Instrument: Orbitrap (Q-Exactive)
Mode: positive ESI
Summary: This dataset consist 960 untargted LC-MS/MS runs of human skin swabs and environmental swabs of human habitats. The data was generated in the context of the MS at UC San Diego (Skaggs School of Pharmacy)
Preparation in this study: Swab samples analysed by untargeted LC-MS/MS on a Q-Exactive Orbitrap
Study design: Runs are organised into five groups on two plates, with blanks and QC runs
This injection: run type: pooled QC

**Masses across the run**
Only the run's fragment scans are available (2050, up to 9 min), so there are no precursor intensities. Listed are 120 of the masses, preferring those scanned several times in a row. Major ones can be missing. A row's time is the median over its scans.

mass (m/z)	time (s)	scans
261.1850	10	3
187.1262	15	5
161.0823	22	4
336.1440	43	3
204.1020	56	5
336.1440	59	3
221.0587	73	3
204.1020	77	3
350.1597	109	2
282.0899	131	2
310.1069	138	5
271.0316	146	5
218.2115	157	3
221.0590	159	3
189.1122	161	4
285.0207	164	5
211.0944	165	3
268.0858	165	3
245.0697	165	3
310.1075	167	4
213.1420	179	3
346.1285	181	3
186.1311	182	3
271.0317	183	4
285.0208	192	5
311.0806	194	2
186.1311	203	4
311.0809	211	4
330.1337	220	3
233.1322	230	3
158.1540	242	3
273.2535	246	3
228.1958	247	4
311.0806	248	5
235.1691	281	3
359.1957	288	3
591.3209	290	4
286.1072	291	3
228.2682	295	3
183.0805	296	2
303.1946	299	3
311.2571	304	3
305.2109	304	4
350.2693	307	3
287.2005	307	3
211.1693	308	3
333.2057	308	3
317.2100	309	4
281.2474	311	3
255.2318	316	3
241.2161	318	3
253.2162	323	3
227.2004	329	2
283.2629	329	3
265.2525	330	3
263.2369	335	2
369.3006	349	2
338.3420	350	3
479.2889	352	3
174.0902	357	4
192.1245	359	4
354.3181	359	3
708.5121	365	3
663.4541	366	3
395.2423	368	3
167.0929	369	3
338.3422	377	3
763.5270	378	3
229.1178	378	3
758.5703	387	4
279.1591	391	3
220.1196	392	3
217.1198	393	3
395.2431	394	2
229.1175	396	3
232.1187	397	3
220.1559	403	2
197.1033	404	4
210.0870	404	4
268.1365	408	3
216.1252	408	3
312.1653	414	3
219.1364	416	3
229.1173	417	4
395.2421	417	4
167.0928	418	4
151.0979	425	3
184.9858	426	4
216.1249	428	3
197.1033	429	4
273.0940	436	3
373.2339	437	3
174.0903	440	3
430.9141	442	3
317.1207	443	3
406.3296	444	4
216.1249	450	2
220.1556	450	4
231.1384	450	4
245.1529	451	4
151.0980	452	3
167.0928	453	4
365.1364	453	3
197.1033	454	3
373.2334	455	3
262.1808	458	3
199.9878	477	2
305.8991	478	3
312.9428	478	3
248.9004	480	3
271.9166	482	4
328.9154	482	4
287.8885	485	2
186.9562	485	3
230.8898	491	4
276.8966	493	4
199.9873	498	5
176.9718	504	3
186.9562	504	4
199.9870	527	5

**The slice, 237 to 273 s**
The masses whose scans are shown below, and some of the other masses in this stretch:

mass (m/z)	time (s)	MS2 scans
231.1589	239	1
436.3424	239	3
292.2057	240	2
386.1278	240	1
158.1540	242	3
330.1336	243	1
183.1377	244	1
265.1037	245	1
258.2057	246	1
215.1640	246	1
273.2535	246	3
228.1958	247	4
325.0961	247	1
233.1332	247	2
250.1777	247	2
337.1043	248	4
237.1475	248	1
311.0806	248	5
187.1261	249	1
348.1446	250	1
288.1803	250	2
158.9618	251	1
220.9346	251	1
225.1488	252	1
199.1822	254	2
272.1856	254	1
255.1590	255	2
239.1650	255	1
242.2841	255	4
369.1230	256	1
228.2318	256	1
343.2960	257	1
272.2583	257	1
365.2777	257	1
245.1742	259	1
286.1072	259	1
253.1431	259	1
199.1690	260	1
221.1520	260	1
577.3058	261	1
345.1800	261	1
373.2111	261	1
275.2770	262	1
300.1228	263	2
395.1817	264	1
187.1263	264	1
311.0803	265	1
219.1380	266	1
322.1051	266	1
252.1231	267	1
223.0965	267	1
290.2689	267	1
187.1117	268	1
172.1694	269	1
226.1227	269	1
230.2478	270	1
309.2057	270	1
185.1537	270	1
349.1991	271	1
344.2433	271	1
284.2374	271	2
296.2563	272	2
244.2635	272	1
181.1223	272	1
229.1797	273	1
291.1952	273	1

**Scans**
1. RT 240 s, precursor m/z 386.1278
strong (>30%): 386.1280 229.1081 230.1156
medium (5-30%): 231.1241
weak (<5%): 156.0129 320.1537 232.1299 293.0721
Likely formula C18H19N5O3S ([M+H]+, ion C18H20N5O3S+).
Chance of each structure for C18H19N5O3S [M+H]+:
  Nc1ccc(S(=O)(=O)Nc2nc3ccccc3nc2N2CCOCC2)cc1: 0.11
  other: 0.89
Peak assignments:
  229.1081: C12H13N4O+
  231.1241: C12H15N4O+
  386.1280: C18H20N5O3S+ (precursor)

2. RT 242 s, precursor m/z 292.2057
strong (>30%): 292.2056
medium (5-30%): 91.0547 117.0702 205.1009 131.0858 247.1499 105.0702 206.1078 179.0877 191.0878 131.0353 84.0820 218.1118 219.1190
Composition C21H26N+; not identified further.
Peak assignments:
  91.0547: C7H7+
  105.0702: C8H9+
  117.0702: C9H9+
  131.0858: C10H11+
  205.1009: C16H13+ loss of C5H13N
  292.2056: C21H26N+ (precursor)

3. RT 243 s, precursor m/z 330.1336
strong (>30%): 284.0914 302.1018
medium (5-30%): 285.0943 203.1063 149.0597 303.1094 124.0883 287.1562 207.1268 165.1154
Composition C18H20NO5+; not identified further.

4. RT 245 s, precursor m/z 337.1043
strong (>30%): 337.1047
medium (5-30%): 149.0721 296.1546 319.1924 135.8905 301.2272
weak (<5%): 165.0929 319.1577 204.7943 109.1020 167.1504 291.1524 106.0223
Composition C18H18NaO5+; not identified further. Another ion of the same compound would help confirm this.

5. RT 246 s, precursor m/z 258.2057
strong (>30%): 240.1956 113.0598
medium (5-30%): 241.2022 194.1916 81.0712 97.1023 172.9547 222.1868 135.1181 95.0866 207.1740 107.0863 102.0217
Likely formula C14H27NO3 ([M+H]+, ion C14H28NO3+).
Chance of each structure for C14H27NO3 [M+H]+:
  CC1NC(CCCCCCCC(=O)O)CCC1O: 0.20
  other: 0.80
Peak assignments:
  95.0866: C7H11+
  97.1023: C7H13+
  107.0863: C8H11+
  113.0598: C6H9O2+
  135.1181: C10H15+
  194.1916: C13H24N+ loss of CH2O2 + H2O
  222.1868: C14H24NO+ loss of 2 H2O
  240.1956: C14H26NO2+ loss of H2O

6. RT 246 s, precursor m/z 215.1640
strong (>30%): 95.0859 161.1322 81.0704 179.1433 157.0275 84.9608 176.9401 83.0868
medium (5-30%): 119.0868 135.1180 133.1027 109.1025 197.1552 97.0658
Likely formula C12H22O3 ([M+H]+, ion C12H23O3+). A better scan would help confirm this.
Peak assignments:
  81.0704: C6H9+
  95.0859: C7H11+
  97.0658: C6H9O+
  119.0868: C9H11+
  135.1180: C10H15+
  161.1322: C12H17+ loss of 3 H2O
  179.1433: C12H19O+ loss of 2 H2O

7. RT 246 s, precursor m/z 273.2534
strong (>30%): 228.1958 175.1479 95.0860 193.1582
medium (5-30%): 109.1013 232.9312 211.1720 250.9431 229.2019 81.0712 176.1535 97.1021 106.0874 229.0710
Tentative composition C15H33N2O2+. A better scan would help confirm this.

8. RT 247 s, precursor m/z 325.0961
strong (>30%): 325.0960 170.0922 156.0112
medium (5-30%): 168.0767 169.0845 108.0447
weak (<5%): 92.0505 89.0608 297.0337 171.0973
Likely formula C13H16N4O4S ([M+H]+, ion C13H17N4O4S+).
Chance of each structure for C13H16N4O4S [M+H]+:
  COc1cc(N(C)S(=O)(=O)c2ccc(N)cc2)nc(OC)n1: 0.24
  COc1cc(OC)nc(N(C)S(=O)(=O)c2ccc(N)cc2)n1: 0.06
  other: 0.70
Peak assignments:
  89.0608: C4H9O2+
  92.0505: C6H6N+
  108.0447: C6H6NO+
  156.0112: C6H6NO2S+
  168.0767: C7H10N3O2+
  169.0845: C7H11N3O2+•
  170.0922: C7H12N3O2+
  325.0960: C13H17N4O4S+ (precursor)

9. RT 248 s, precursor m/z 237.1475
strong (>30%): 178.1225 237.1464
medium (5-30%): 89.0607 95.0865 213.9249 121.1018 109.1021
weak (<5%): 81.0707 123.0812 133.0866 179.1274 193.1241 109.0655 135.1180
Composition C14H21O3+; not identified further. A better scan would help confirm this. Much of the strong signal is not assigned to this ion.

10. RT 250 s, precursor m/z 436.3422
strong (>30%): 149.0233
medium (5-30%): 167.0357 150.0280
Composition C26H46NO4+; not identified further. Likely class: Benzene and substituted derivatives. A better scan would help confirm this.
Chance of each structure for C26H42O4 [M+NH4]+:
  Dinonyl phthalate, CCCCCCCCCOC(=O)c1ccccc1C(=O)OCCCCCCCCC: 0.24
  2-octadecoxycarbonylbenzoic acid, CCCCCCCCCCCCCCCCCCOC(=O)c1ccccc1C(=O)O: 0.07
  Octyl decyl phthalate, CCCCCCCCCCOC(=O)c1ccccc1C(=O)OCCCCCCCC: 0.04
  bis(2-ethylheptyl) benzene-1,2-dicarboxylate, CCCCCC(CC)COC(=O)c1ccccc1C(=O)OCC(CC)CCCCC: 0.03
  2-(11-methylheptadecoxycarbonyl)benzoic acid, CCCCCCC(C)CCCCCCCCCCOC(=O)c1ccccc1C(=O)O: 0.03
  other: 0.59
Peak assignments:
  149.0233: C8H5O3+

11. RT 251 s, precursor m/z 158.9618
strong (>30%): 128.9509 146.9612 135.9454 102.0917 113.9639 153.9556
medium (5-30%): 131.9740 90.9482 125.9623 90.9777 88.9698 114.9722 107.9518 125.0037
Likely salt cluster ion.

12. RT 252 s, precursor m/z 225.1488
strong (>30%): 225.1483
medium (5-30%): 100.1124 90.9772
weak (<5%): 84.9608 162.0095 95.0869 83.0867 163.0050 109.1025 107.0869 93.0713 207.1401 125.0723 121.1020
Composition C13H21O3+; not identified further. A better scan would help confirm this.

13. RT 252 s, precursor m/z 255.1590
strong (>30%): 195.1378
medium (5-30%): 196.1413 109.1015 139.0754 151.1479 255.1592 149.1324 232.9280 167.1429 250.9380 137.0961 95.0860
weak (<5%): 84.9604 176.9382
Likely formula C14H22O4 ([M+H]+, ion C14H23O4+).
Peak assignments:
  95.0860: C7H11+
  109.1015: C8H13+
  137.0961: C9H13O+
  139.0754: C8H11O2+
  149.1324: C11H17+
  151.1479: C11H19+
  167.1429: C11H19O+ loss of C3H4O3
  195.1378: C12H19O2+ loss of C2H4O2
  255.1592: C14H23O4+ (precursor)

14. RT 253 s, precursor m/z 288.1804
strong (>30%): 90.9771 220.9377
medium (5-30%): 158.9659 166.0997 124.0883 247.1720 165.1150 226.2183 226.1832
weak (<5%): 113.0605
Tentative composition C14H26NO5+. A better scan would help confirm this. Much of the strong signal is not assigned to this ion.

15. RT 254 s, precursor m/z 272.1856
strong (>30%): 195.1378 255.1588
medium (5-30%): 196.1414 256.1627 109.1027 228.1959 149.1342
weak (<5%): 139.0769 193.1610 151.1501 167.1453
Comes out with scan 13, and together they fit one molecule, C14H22O4, as [M+H]+ there and [M+NH4]+ here. That would make the ion C14H26NO4+.
Peak assignments:
  195.1378: C12H19O2+ loss of C2H7NO2
  228.1959: C13H26NO2+ loss of CO2
  255.1588: C14H23O4+ loss of NH3

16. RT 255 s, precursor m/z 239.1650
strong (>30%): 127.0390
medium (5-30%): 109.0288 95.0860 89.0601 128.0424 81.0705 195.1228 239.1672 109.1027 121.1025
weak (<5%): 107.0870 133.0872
Tentative composition C14H23O3+.
Peak assignments:
  81.0705: C6H9+
  95.0860: C7H11+
  109.0288: C6H5O2+
  127.0390: C6H7O3+
  239.1672: C14H23O3+ (precursor)

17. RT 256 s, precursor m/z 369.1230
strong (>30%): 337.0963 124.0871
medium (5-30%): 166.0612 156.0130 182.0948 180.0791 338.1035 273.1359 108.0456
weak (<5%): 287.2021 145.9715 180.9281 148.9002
Likely formula C15H20N4O5S ([M+H]+, ion C15H21N4O5S+).
Peak assignments:
  108.0456: C6H6NO+
  124.0871: C6H10N3+
  166.0612: C7H8N3O2+
  180.0791: C10H12O3+•
  182.0948: C10H14O3+•
  273.1359: C14H17N4O2+ loss of CH4O3S
  337.0963: C14H17N4O4S+ loss of CH4O

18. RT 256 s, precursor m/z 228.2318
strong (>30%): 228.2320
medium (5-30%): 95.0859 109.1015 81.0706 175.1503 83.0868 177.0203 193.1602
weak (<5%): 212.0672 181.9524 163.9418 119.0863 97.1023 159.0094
Tentative composition C14H30NO+.

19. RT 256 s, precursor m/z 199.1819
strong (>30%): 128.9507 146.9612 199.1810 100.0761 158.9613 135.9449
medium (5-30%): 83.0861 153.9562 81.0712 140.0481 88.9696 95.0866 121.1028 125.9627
Low-mass fragments fit 100.0761 C5H10NO+, 83.0861 C6H11+.

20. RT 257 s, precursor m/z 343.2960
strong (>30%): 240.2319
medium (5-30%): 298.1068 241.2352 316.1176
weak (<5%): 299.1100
Composition C19H39N2O3+; not identified further. A better scan would help confirm this.
Peak assignments:
  240.2319: C15H30NO+

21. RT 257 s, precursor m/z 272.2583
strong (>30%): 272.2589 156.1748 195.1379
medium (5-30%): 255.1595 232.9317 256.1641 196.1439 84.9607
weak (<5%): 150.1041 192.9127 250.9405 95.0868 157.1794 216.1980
Likely formula C16H33NO2 ([M+H]+, ion C16H34NO2+).

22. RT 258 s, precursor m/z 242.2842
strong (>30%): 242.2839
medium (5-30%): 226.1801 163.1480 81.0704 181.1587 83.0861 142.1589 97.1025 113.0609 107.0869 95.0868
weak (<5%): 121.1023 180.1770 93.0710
Composition C16H36N+; not identified further. A better scan would help confirm this.

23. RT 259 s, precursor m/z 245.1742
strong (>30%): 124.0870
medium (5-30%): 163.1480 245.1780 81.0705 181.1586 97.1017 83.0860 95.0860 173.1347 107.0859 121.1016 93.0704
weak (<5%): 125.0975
Composition C13H25O4+; not identified further.

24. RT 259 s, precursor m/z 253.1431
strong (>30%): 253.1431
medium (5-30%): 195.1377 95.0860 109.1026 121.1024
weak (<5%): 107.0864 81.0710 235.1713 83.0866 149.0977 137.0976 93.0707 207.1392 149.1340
Likely formula C14H20O4 ([M+H]+, ion C14H21O4+). A better scan would help confirm this.
Chance of each structure for C14H20O4 [M+H]+:
  ethyl 7-(3,5-dioxocyclopenten-1-yl)heptanoate, CCOC(=O)CCCCCCC1=CC(=O)CC1=O: 0.07
  CCOC(=O)CCCCCCC1C(=O)C=CC1=O (in silico): 0.07
  other: 0.86
Peak assignments:
  81.0710: C6H9+
  83.0866: C6H11+
  93.0707: C7H9+
  95.0860: C7H11+
  107.0864: C8H11+
  121.1024: C9H13+
  195.1377: C12H19O2+ loss of C2H2O2
  207.1392: C13H19O2+ loss of CH2O2
  253.1431: C14H21O4+ (precursor)

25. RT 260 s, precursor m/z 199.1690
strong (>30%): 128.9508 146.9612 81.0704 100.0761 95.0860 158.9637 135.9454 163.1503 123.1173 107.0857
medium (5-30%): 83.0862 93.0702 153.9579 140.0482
Likely formula C12H22O2 ([M+H]+, ion C12H23O2+).

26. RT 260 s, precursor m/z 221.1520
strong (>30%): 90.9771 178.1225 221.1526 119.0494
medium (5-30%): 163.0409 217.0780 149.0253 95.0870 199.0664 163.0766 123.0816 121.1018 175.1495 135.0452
Tentative composition C12H22NaO2+. Another ion of the same compound would help confirm this. Much of the strong signal is not assigned to this ion.

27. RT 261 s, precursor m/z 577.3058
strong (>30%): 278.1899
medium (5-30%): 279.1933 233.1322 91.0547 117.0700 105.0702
Low-mass fragments fit 117.0700 C9H9+, 105.0702 C8H9+, 91.0547 C7H7+.

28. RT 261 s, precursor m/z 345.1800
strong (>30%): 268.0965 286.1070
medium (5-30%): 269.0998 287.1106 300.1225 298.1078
Tentative composition C19H25N2O4+.
Chance of each structure for C19H21NO4 [M+NH4]+:
  CCCOC(=O)c1cccc(N2C(=O)C3C4CCC(C4)C3C2=O)c1: 0.12
  CC(C)OC(=O)c1cccc(N2C(=O)C3C4CCC(C4)C3C2=O)c1: 0.08
  CC(C)OC(=O)c1cc2cc3c4c(c2oc1=O)CCCN4CCC3: 0.04
  other: 0.76
Peak assignments:
  268.0965: C16H14NO3+

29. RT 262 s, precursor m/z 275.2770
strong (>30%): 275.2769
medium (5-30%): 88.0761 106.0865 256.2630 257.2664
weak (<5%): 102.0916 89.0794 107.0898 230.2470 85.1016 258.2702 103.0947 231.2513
Composition C16H36NO2+; not identified further. The selected precursor is its M+1 isotope peak.

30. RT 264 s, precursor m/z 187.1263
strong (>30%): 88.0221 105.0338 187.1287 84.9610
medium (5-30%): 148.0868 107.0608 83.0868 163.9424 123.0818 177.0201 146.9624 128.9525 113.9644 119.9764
Tentative composition C9H19N2S+.

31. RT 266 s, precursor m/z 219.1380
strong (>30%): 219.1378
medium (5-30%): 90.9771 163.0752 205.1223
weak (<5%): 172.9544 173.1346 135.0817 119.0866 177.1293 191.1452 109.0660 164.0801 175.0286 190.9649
Composition C14H19O2+; not identified further. A better scan would help confirm this.

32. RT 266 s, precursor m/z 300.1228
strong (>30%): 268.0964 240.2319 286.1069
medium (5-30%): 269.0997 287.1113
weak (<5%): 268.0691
Composition C17H18NO4+; not identified further.

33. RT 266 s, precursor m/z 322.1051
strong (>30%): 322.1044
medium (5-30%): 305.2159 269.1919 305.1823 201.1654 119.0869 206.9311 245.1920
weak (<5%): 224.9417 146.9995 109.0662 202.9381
Composition C17H17NNaO4+; not identified further. Another ion of the same compound would help confirm this.

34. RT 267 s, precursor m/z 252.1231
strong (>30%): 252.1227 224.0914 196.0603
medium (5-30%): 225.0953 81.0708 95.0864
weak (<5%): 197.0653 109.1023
Likely CCOC(=O)c1cc(C(=O)OCC)c(C)nc1C (C13H17NO4, [M+H]+). Likely class: Pyridines and derivatives.
Chance of each structure for C13H17NO4 [M+H]+:
  CCOC(=O)c1cc(C(=O)OCC)c(C)nc1C: 0.71
  diethyl 2-ethylpyridine-3,5-dicarboxylate, CCOC(=O)c1cnc(CC)c(C(=O)OCC)c1: 0.08
  other: 0.21
Peak assignments:
  81.0708: C6H9+
  95.0864: C7H11+
  109.1023: C8H13+
  196.0603: C9H10NO4+ loss of C4H8
  224.0914: C11H14NO4+ loss of C2H4
  252.1227: C13H18NO4+ (precursor)

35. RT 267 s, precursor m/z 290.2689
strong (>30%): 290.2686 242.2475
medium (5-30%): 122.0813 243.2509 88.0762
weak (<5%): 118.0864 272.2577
Likely formula C16H35NO3 ([M+H]+, ion C16H36NO3+).
Chance of each structure for C16H35NO3 [M+H]+:
  N,N-bis(2-hydroxyethyl)dodecan-1-amine oxide, CCCCCCCCCCCC[N+]([O-])(CCO)CCO: 0.46
  other: 0.54
Peak assignments:
  88.0762: C4H10NO+
  118.0864: C5H12NO2+
  122.0813: C4H12NO3+
  242.2475: C15H32NO+ loss of CH4O2
  290.2686: C16H36NO3+ (precursor)

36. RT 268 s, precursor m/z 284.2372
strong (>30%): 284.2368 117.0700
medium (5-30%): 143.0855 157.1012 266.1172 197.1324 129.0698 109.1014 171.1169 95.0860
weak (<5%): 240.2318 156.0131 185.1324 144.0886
Composition C20H30N+; not identified further.
Peak assignments:
  95.0860: C7H11+
  109.1014: C8H13+
  117.0700: C9H9+
  129.0698: C10H9+
  143.0855: C11H11+
  157.1012: C12H13+
  171.1169: C13H15+
  185.1324: C14H17+ loss of C6H13N
  197.1324: C15H17+ loss of C5H13N
  284.2368: C20H30N+ (precursor)

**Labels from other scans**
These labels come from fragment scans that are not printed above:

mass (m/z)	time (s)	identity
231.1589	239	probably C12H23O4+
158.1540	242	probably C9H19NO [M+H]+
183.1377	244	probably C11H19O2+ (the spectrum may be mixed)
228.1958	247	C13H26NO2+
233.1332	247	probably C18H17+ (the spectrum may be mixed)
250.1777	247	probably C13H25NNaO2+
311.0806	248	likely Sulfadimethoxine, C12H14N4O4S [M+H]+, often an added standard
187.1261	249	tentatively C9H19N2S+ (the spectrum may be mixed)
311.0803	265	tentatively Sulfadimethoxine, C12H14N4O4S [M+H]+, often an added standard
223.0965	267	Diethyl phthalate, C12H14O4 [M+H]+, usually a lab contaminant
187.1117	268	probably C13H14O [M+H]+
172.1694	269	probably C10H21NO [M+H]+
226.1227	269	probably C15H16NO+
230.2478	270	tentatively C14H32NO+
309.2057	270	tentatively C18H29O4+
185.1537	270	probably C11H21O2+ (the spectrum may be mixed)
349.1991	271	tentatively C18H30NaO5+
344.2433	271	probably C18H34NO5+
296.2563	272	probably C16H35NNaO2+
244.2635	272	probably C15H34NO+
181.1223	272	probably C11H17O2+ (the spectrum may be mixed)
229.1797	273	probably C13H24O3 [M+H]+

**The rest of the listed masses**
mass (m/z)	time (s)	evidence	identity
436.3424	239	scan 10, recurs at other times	probably C26H46NO4+ (perhaps background, or a peak's tail)
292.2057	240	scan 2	C21H26N+
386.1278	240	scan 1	probably C18H19N5O3S [M+H]+
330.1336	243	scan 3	probably C18H20NO5+
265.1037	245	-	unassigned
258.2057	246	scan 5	probably C14H27NO3 [M+H]+
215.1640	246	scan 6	probably C12H22O3 [M+H]+
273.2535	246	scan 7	tentatively C15H33N2O2+
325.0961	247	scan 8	probably C13H16N4O4S [M+H]+
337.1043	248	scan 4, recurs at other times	probably C18H18NaO5+ (perhaps background, or a peak's tail)
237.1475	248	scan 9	probably C14H21O3+ (the spectrum may be mixed)
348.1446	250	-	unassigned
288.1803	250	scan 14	tentatively C14H26NO5+ (the spectrum may be mixed)
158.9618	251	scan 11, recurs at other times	probably a salt cluster ion (perhaps background, or a peak's tail)
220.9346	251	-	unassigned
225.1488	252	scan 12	probably C13H21O3+
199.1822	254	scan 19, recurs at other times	unassigned (perhaps background, or a peak's tail)
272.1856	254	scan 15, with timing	probably [M+NH4]+ of the molecule that gives 255.1590 (C14H22O4)
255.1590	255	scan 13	probably C14H22O4 [M+H]+
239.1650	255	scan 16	tentatively C14H23O3+
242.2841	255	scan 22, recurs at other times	probably C16H36N+ (perhaps background, or a peak's tail)
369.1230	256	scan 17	probably C15H20N4O5S [M+H]+
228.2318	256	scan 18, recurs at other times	tentatively C14H30NO+ (perhaps background, or a peak's tail)
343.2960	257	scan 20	probably C19H39N2O3+
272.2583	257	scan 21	probably C16H33NO2 [M+H]+
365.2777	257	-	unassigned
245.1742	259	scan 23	probably C13H25O4+
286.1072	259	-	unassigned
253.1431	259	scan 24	probably C14H20O4 [M+H]+
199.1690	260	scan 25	probably C12H22O2 [M+H]+
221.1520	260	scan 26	tentatively C12H22NaO2+ (the spectrum may be mixed)
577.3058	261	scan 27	unassigned
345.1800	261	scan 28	tentatively C19H25N2O4+
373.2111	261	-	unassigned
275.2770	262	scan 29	perhaps an isotope peak of C16H36NO2+
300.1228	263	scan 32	probably C17H18NO4+
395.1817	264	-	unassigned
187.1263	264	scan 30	tentatively C9H19N2S+
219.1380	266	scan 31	probably C14H19O2+
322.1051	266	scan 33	probably C17H17NNaO4+
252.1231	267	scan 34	likely CCOC(=O)c1cc(C(=O)OCC)c(C)nc1C, C13H17NO4 [M+H]+
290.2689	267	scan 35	probably C16H35NO3 [M+H]+
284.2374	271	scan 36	C20H30N+
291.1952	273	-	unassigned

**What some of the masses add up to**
- At 255 s, 2 masses probably come from one molecule, C14H22O4: 255.1590 [M+H]+ and 272.1856 [M+NH4]+.